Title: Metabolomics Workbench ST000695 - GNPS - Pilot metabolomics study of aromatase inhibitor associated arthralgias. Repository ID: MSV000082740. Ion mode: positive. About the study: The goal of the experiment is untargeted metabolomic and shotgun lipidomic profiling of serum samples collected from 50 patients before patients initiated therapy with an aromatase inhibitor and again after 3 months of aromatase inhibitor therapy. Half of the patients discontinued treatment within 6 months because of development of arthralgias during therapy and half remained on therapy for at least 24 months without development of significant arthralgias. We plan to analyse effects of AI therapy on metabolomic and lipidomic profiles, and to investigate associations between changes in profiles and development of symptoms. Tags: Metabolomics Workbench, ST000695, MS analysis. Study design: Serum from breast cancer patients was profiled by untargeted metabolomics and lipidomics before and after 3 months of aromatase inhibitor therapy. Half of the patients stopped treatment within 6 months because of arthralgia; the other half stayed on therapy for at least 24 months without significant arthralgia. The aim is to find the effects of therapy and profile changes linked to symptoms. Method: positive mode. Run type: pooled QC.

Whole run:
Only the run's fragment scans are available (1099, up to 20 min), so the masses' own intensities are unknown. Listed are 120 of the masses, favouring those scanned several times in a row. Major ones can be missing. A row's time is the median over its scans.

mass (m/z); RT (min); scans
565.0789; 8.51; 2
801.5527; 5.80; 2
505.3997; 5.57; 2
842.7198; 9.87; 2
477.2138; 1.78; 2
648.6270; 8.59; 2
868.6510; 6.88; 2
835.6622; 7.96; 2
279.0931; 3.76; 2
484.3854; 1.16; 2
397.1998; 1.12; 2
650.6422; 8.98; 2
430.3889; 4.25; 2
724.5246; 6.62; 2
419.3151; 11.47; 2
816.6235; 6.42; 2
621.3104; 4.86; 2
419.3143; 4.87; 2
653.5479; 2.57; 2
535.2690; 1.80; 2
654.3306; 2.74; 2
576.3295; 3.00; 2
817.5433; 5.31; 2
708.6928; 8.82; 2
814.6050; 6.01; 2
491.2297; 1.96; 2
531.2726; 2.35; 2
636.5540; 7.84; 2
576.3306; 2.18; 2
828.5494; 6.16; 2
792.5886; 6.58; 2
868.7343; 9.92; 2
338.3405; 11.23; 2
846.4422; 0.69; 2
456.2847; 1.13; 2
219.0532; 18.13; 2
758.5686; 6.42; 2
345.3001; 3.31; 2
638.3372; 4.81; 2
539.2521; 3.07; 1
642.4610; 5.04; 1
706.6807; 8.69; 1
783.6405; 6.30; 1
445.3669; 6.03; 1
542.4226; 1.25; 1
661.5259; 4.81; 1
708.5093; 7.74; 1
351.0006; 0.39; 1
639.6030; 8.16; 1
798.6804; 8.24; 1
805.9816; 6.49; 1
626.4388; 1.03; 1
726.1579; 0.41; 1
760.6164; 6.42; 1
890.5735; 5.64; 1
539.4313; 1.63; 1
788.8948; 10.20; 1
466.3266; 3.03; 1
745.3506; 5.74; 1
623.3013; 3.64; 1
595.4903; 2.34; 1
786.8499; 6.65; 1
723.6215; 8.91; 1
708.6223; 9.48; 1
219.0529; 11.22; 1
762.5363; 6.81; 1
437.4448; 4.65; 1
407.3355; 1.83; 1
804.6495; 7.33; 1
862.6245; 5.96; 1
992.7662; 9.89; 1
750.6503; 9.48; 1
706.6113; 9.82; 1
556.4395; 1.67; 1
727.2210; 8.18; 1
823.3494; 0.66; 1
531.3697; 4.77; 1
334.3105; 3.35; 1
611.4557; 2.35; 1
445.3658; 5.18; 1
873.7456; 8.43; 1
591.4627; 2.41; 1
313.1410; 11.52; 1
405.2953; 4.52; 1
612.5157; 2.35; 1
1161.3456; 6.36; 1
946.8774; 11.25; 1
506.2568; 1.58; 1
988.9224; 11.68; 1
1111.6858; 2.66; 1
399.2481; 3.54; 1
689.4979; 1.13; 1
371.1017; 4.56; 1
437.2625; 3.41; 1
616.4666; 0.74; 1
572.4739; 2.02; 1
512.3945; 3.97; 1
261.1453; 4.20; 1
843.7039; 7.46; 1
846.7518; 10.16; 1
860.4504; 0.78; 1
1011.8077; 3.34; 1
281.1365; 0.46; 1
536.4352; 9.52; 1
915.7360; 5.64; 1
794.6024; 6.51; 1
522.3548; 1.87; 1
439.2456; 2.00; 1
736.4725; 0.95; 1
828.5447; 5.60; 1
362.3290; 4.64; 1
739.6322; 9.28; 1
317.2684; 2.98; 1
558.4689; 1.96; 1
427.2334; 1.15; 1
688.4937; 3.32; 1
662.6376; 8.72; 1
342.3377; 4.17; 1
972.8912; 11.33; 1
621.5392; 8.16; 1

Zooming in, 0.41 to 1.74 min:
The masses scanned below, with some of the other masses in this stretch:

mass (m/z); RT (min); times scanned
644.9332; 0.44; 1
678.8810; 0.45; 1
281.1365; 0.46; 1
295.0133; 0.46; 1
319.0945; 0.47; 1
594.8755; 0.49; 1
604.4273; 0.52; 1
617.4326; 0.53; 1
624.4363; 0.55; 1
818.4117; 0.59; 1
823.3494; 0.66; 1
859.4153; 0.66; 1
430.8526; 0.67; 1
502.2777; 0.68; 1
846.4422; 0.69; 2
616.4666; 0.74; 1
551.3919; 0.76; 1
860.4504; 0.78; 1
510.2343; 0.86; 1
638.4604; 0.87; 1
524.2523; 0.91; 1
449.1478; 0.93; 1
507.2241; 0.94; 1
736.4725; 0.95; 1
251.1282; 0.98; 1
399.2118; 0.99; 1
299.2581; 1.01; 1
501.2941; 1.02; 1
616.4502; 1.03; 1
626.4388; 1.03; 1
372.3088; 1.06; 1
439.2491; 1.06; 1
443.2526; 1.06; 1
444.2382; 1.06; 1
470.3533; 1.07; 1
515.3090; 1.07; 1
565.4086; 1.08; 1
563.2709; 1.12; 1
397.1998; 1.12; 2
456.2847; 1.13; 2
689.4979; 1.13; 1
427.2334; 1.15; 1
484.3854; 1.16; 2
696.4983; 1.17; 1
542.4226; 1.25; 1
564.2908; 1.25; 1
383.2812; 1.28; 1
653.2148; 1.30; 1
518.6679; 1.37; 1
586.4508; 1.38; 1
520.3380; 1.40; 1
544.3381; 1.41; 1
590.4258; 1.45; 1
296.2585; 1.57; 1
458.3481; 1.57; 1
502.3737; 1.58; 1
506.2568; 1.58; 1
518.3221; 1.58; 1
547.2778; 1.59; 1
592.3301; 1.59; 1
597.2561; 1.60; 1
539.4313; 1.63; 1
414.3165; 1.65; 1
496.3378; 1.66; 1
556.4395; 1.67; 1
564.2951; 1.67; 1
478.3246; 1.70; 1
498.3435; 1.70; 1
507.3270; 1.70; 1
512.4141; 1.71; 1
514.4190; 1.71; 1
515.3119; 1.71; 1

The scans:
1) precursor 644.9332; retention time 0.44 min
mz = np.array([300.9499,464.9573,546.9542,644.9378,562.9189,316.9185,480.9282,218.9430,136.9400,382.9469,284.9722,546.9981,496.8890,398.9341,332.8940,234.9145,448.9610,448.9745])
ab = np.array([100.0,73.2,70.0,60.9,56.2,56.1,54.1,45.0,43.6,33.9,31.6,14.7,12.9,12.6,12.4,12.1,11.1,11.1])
Reads as inorganic or metal-containing ion.

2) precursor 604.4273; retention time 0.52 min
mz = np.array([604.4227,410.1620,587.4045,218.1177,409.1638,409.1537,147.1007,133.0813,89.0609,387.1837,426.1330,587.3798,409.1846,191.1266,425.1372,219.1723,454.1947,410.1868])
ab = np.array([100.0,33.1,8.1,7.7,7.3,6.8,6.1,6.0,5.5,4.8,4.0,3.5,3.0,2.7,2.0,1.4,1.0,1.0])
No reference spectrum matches. No formula scored well. Mass differences fit NH3 to 587.4045. Fragments with one fitting formula: 89.0609 C4H9O2+. Commonly read as 89.0609 (polyethylene glycol unit), though other structures fit.

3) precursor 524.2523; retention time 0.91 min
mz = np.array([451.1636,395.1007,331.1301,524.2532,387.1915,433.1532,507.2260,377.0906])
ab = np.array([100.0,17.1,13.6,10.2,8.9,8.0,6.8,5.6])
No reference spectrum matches. No formula scored well.

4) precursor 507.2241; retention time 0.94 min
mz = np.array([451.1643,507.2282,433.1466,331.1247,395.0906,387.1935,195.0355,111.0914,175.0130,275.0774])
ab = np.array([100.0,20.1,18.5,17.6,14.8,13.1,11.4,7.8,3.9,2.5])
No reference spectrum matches. No formula scored well. Mass differences fit C4H8 to 451.1643. Fragments with one fitting formula: 111.0914 C6H11N2+.

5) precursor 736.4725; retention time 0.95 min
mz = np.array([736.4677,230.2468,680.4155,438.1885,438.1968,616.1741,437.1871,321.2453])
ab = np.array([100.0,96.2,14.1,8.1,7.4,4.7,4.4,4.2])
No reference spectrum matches. Candidate ion formulas, none certain: C37H71NO11P+, score 0.09. Mass differences fit C4H8 to 680.4155.

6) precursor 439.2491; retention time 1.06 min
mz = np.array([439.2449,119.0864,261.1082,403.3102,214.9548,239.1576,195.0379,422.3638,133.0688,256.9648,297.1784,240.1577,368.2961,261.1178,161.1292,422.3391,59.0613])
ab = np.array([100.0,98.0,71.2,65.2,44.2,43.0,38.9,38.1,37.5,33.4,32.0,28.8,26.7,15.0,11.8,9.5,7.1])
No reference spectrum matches. No formula scored well. Fragments with one fitting formula: 119.0864 C9H11+, 59.0613 C2H7N2+.

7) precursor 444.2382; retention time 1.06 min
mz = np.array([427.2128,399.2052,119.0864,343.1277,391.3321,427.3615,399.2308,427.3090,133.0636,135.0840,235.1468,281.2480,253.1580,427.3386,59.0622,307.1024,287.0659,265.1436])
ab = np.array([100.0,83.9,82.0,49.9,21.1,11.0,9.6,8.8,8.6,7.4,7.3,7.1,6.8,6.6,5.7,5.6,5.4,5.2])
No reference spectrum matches. No formula scored well. Mass differences fit NH3 to 427.2128. Fragments with one fitting formula: 119.0864 C9H11+.

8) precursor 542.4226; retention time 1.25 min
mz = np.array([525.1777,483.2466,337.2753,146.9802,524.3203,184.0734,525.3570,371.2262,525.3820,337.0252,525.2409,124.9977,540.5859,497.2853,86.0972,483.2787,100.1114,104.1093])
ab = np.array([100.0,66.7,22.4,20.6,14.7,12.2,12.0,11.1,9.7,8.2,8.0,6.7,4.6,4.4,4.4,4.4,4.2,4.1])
Tentative composition C27H60NO9+. This scan alone may not settle the call.

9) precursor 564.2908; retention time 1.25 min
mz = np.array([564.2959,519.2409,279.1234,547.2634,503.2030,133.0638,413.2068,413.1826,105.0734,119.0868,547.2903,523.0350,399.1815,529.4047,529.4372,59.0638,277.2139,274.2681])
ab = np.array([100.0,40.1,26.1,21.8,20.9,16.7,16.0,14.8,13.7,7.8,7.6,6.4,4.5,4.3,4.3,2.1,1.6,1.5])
Tentative composition C33H42NO7+. This scan alone may not settle the call.

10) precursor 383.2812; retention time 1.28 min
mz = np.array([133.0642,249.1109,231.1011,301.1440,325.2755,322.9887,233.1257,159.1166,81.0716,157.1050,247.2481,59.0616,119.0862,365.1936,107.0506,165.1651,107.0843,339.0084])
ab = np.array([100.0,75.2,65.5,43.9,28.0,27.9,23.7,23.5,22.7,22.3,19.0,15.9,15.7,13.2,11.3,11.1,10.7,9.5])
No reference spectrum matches. No formula scored well. Fragments with one fitting formula: 165.1651 C12H21+, 159.1166 C12H15+, 119.0862 C9H11+, 59.0616 C2H7N2+.

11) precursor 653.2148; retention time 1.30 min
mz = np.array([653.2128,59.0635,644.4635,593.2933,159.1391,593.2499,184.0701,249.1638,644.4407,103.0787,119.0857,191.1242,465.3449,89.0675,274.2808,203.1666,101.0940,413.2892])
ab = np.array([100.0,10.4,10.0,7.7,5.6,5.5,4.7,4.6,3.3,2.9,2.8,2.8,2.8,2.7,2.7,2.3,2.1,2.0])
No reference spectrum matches. No formula scored well. Fragments with one fitting formula: 159.1391 C9H19O2+, 119.0857 C9H11+.

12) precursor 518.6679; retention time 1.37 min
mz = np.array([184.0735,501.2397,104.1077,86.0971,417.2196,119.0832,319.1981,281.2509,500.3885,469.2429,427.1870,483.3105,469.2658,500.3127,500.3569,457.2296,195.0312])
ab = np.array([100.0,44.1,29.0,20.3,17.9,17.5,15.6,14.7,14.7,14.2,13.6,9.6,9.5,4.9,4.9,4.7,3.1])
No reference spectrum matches. No formula scored well. Fragments with one fitting formula: 104.1077 C5H14NO+, 86.0971 C5H12N+. Commonly read as 104.1077 (choline), though other structures fit.

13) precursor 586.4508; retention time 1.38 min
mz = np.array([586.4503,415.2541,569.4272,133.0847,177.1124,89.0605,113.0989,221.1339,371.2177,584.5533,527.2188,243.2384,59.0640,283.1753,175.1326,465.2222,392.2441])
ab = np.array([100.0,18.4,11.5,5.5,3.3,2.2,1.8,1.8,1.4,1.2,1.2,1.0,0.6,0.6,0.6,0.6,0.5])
[M+NH4]+ of C29H60O10; a weak lead is CCCCCCCCCCCOCCOCCOCCOCCOCCOCCOCCOCCOCCO or something close to it. Class: Organooxygen compounds.
Peaks:
- 89.0605 C4H9O2+
- 177.1124 C8H17O4+
- 221.1339 C17H17+
- 415.2541 C18H39O10+ (loss of C11H25N)
- 569.4272 C29H61O10+ (loss of NH3)
- 586.4503 C29H64NO10+ precursor
Ranked candidates for C29H60O10 [M+NH4]+:
- CCCCCCCCCCCOCCOCCOCCOCCOCCOCCOCCOCCOCCO: 24%
- CCCCCCCCCC(C)OCCOCCOCCOCCOCCOCCOCCOCCOCCO (in silico): 5%
- something else: 71%

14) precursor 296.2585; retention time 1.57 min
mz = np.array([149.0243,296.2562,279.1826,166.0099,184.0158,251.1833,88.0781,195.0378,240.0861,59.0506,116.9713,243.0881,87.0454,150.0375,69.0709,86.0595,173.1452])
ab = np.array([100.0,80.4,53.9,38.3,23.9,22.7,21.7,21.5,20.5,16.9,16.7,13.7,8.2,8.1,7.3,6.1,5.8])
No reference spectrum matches. No formula scored well. Fragments with one fitting formula: 86.0595 C4H8NO+, 69.0709 C5H9+.

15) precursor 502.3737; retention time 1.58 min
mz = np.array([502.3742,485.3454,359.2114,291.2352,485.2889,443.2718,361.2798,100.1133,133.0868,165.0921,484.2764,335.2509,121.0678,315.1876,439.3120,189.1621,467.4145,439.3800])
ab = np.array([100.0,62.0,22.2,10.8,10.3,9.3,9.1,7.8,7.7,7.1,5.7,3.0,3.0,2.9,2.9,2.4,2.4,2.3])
[M+NH4]+ of C27H48O7; a weak lead is CCCCCCCCCc1ccc(OCCOCCOCCOCCOCCOCCO)cc1 or something close to it. This scan alone may not settle the call.
Peaks:
- 165.0921 C10H13O2+
- 485.3454 C27H49O7+ (loss of NH3)
- 502.3742 C27H52NO7+ precursor
Ranked candidates for C27H48O7 [M+NH4]+:
- CCCCCCCCCc1ccc(OCCOCCOCCOCCOCCOCCO)cc1: 30%
- CCCCCCC(C)(C)c1ccc(OCCOCCOCCOCCOCCOCCO)cc1: 4%
- CCC(C)CCC(CC)c1ccc(OCCOCCOCCOCCOCCOCCO)cc1: 4%
- CCCCCC(C)(CC)c1ccc(OCCOCCOCCOCCOCCOCCO)cc1: 3%
- something else: 59%

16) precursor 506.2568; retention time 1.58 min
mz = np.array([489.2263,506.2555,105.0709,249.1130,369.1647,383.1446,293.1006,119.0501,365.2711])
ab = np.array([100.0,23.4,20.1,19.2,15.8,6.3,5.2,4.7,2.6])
Tentative composition C30H36NO6+.
Peaks:
- 105.0709 C8H9+
- 119.0501 C8H7O+
- 249.1130 C14H17O4+
- 293.1006 C15H17O6+
- 489.2263 C30H33O6+ (loss of NH3)
- 506.2555 C30H36NO6+ precursor

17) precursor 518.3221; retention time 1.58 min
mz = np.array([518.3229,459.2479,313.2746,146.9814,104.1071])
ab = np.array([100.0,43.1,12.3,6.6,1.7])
A weak lead: LPC 16:0, C24H50NO7P, [M+Na]+.
Peaks:
- 146.9814 C2H5NaO4P+
- 313.2746 C19H37O3+
- 459.2479 C21H41NaO7P+ (loss of C3H9N)
- 518.3229 C24H50NNaO7P+ precursor

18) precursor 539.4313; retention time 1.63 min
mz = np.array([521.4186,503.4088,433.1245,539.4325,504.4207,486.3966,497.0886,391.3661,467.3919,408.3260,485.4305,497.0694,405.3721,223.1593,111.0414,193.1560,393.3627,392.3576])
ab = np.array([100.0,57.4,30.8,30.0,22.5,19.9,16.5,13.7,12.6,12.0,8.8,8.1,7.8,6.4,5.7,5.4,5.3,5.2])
Tentative composition C32H59O6+. This scan alone may not settle the call.
Peaks:
- 405.3721 C27H49O2+ (loss of C5H10O4)
- 408.3260 C25H44O4+•
- 467.3919 C32H51O2+
- 503.4088 C32H55O4+ (loss of 2 H2O)
- 504.4207 C32H56O4+•
- 521.4186 C32H57O5+ (loss of H2O)
- 539.4325 C32H59O6+ precursor

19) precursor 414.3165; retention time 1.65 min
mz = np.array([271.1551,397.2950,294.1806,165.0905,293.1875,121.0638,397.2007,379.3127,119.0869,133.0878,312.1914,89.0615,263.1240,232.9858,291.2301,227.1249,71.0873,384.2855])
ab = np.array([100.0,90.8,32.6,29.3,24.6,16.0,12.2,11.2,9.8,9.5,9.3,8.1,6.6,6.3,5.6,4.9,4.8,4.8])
[M+NH4]+ of C23H40O5; a weak lead is CCCCCCC(C)(C)c1ccc(OCCOCCOCCOCCO)cc1 or something close to it.
Peaks:
- 119.0869 C9H11+
- 121.0638 C8H9O+
- 165.0905 C10H13O2+
- 271.1551 C14H23O5+ (loss of C9H21N)
- 397.2950 C23H41O5+ (loss of NH3)
Ranked candidates for C23H40O5 [M+NH4]+:
- CCCCCCC(C)(C)c1ccc(OCCOCCOCCOCCO)cc1: 41%
- nonoxynol 4, CCCCCCCCCc1ccc(OCCOCCOCCOCCO)cc1: 10%
- something else: 49%

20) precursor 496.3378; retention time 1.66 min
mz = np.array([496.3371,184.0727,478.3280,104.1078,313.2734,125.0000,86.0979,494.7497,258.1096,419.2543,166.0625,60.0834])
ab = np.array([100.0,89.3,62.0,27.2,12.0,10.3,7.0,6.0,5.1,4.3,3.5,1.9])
Appears at about the same time as scan 17, and the two masses fit one molecule, C24H50NO7P, as [M+Na]+ there and [M+H]+ here. Lipid: LPC 16:0 (C24H50NO7P, [M+H]+).
Peaks:
- 104.1078 C5H14NO+
- 125.0000 C2H6O4P+
- 184.0727 C5H15NO4P+
- 258.1096 C8H21NO6P+
- 313.2734 C19H37O3+ (loss of C5H14NO4P)
- 419.2543 C21H40O6P+
- 478.3280 C24H49NO6P+ (loss of H2O)
- 496.3371 C24H51NO7P+ precursor

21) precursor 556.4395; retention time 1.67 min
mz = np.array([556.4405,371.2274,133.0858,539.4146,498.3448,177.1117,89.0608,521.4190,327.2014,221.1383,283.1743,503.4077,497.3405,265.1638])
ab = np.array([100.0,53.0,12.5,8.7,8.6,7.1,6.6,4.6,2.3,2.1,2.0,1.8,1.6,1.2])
Likely Octaethylene glycol monododecyl ether, CCCCCCCCCCCCOCCOCCOCCOCCOCCOCCOCCOCCO or a close isomer (C28H58O9, [M+NH4]+). Class: Organooxygen compounds.
Peaks:
- 89.0608 C4H9O2+
- 133.0858 C6H13O3+
- 177.1117 C8H17O4+
- 327.2014 C14H31O8+
- 371.2274 C16H35O9+ (loss of C12H27N)
- 539.4146 C28H59O9+ (loss of NH3)
- 556.4405 C28H62NO9+ precursor

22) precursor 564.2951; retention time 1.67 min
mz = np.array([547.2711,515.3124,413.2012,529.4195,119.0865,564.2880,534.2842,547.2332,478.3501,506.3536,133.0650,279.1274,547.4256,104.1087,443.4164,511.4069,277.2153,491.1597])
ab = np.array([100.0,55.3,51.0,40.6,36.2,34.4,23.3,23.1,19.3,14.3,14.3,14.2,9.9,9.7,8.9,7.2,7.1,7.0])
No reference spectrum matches. No formula scored well. Mass differences fit NH3 to 547.2711. Fragments with one fitting formula: 119.0865 C9H11+.

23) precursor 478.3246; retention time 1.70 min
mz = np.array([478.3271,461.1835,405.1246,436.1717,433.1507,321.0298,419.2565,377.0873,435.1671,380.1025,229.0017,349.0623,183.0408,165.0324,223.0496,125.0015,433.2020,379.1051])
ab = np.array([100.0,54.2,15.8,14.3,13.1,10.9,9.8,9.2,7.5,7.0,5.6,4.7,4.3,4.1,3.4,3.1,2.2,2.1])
Tentative composition C24H49NO6P+. This ion alone may not settle the call. Some main peaks are unassigned, so the spectrum may be mixed.

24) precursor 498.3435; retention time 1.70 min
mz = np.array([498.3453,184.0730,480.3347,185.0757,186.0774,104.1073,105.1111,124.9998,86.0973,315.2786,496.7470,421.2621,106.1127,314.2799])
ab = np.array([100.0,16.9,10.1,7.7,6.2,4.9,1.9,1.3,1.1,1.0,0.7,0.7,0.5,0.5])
Tentative composition C24H51NO7P+. What was isolated is the M+2 isotope of that ion.

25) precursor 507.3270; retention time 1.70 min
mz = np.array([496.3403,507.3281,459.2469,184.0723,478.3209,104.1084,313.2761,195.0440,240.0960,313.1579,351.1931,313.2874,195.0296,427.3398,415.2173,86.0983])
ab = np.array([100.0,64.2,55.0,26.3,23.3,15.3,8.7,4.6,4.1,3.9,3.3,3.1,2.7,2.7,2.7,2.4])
Tentative composition C27H48NaO7+. This ion alone may not settle the call. Some main peaks are unassigned, so the spectrum may be mixed.

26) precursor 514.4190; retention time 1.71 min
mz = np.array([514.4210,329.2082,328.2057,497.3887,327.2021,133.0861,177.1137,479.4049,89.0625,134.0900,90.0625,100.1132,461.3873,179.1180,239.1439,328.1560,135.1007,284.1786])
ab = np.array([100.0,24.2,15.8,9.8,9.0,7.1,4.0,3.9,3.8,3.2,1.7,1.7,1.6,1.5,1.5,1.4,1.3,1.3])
Tentative composition C26H58NO8+. What was isolated is the M+2 isotope of that ion.

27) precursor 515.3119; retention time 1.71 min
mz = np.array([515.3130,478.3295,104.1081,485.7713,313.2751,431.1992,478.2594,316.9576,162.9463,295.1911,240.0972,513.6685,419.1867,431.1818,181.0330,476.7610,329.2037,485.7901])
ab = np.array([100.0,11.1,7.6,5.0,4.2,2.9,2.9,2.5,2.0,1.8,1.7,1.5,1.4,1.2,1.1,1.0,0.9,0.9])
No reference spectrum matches. No formula scored well. Fragments with one fitting formula: 104.1081 C5H14NO+. Commonly read as 104.1081 (choline), though other structures fit.

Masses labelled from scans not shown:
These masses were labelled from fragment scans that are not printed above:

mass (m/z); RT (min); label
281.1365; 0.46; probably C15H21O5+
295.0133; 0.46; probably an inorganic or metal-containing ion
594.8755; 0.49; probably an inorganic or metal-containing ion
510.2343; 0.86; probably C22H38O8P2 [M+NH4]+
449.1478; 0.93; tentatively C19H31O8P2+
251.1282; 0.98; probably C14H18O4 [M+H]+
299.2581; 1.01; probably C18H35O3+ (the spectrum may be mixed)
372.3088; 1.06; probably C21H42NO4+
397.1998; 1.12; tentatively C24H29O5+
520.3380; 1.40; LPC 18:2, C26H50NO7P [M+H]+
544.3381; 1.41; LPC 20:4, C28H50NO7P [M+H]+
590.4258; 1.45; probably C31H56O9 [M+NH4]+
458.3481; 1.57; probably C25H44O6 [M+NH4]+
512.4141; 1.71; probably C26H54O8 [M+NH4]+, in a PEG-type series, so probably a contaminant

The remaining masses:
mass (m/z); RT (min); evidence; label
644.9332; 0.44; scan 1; probably an inorganic or metal-containing ion
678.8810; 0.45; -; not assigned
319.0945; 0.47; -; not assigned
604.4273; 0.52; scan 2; not assigned
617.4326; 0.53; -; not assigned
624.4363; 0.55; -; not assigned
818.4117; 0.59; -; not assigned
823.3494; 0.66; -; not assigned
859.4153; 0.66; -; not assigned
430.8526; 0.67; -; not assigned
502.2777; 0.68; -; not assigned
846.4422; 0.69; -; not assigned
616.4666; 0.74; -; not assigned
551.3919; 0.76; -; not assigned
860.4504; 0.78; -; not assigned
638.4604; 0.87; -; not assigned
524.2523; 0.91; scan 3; not assigned
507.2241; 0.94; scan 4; not assigned
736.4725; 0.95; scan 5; not assigned
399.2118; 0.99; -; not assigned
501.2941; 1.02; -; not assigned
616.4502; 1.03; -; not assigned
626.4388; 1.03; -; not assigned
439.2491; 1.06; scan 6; not assigned
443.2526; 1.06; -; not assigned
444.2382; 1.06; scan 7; not assigned
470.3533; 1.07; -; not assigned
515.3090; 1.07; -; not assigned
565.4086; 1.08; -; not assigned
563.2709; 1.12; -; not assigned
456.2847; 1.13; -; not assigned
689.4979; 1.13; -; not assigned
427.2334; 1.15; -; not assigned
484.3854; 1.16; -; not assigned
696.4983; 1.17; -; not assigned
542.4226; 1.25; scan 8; tentatively C27H60NO9+
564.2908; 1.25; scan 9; tentatively C33H42NO7+
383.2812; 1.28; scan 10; not assigned
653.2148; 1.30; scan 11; not assigned
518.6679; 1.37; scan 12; not assigned
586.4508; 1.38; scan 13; tentatively CCCCCCCCCCCOCCOCCOCCOCCOCCOCCOCCOCCOCCO or an isomer, C29H60O10 [M+NH4]+, usually a lab contaminant
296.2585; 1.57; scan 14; not assigned
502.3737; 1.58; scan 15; tentatively CCCCCCCCCc1ccc(OCCOCCOCCOCCOCCOCCO)cc1 or an isomer, C27H48O7 [M+NH4]+, usually a lab contaminant
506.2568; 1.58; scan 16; tentatively C30H36NO6+
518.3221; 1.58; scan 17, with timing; probably [M+Na]+ of the molecule that gives 496.3378 (LPC 16:0)
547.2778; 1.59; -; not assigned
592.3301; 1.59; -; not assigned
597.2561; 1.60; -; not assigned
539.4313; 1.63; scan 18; tentatively C32H59O6+
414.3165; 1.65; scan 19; tentatively CCCCCCC(C)(C)c1ccc(OCCOCCOCCOCCO)cc1 or an isomer, C23H40O5 [M+NH4]+, usually a lab contaminant
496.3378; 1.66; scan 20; LPC 16:0, C24H50NO7P [M+H]+
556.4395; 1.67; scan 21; likely Octaethylene glycol monododecyl ether or an isomer, C28H58O9 [M+NH4]+, usually a lab contaminant
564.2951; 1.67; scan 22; not assigned
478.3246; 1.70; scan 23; tentatively C24H49NO6P+ (the spectrum may be mixed)
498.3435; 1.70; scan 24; perhaps an isotope peak of C24H51NO7P+
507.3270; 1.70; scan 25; tentatively C27H48NaO7+ (the spectrum may be mixed)
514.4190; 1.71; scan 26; perhaps an isotope peak of C26H58NO8+
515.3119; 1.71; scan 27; not assigned

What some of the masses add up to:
- At 1.66 min, 2 masses probably come from one molecule, LPC 16:0 (C24H50NO7P): 496.3378 [M+H]+ and 518.3221 [M+Na]+.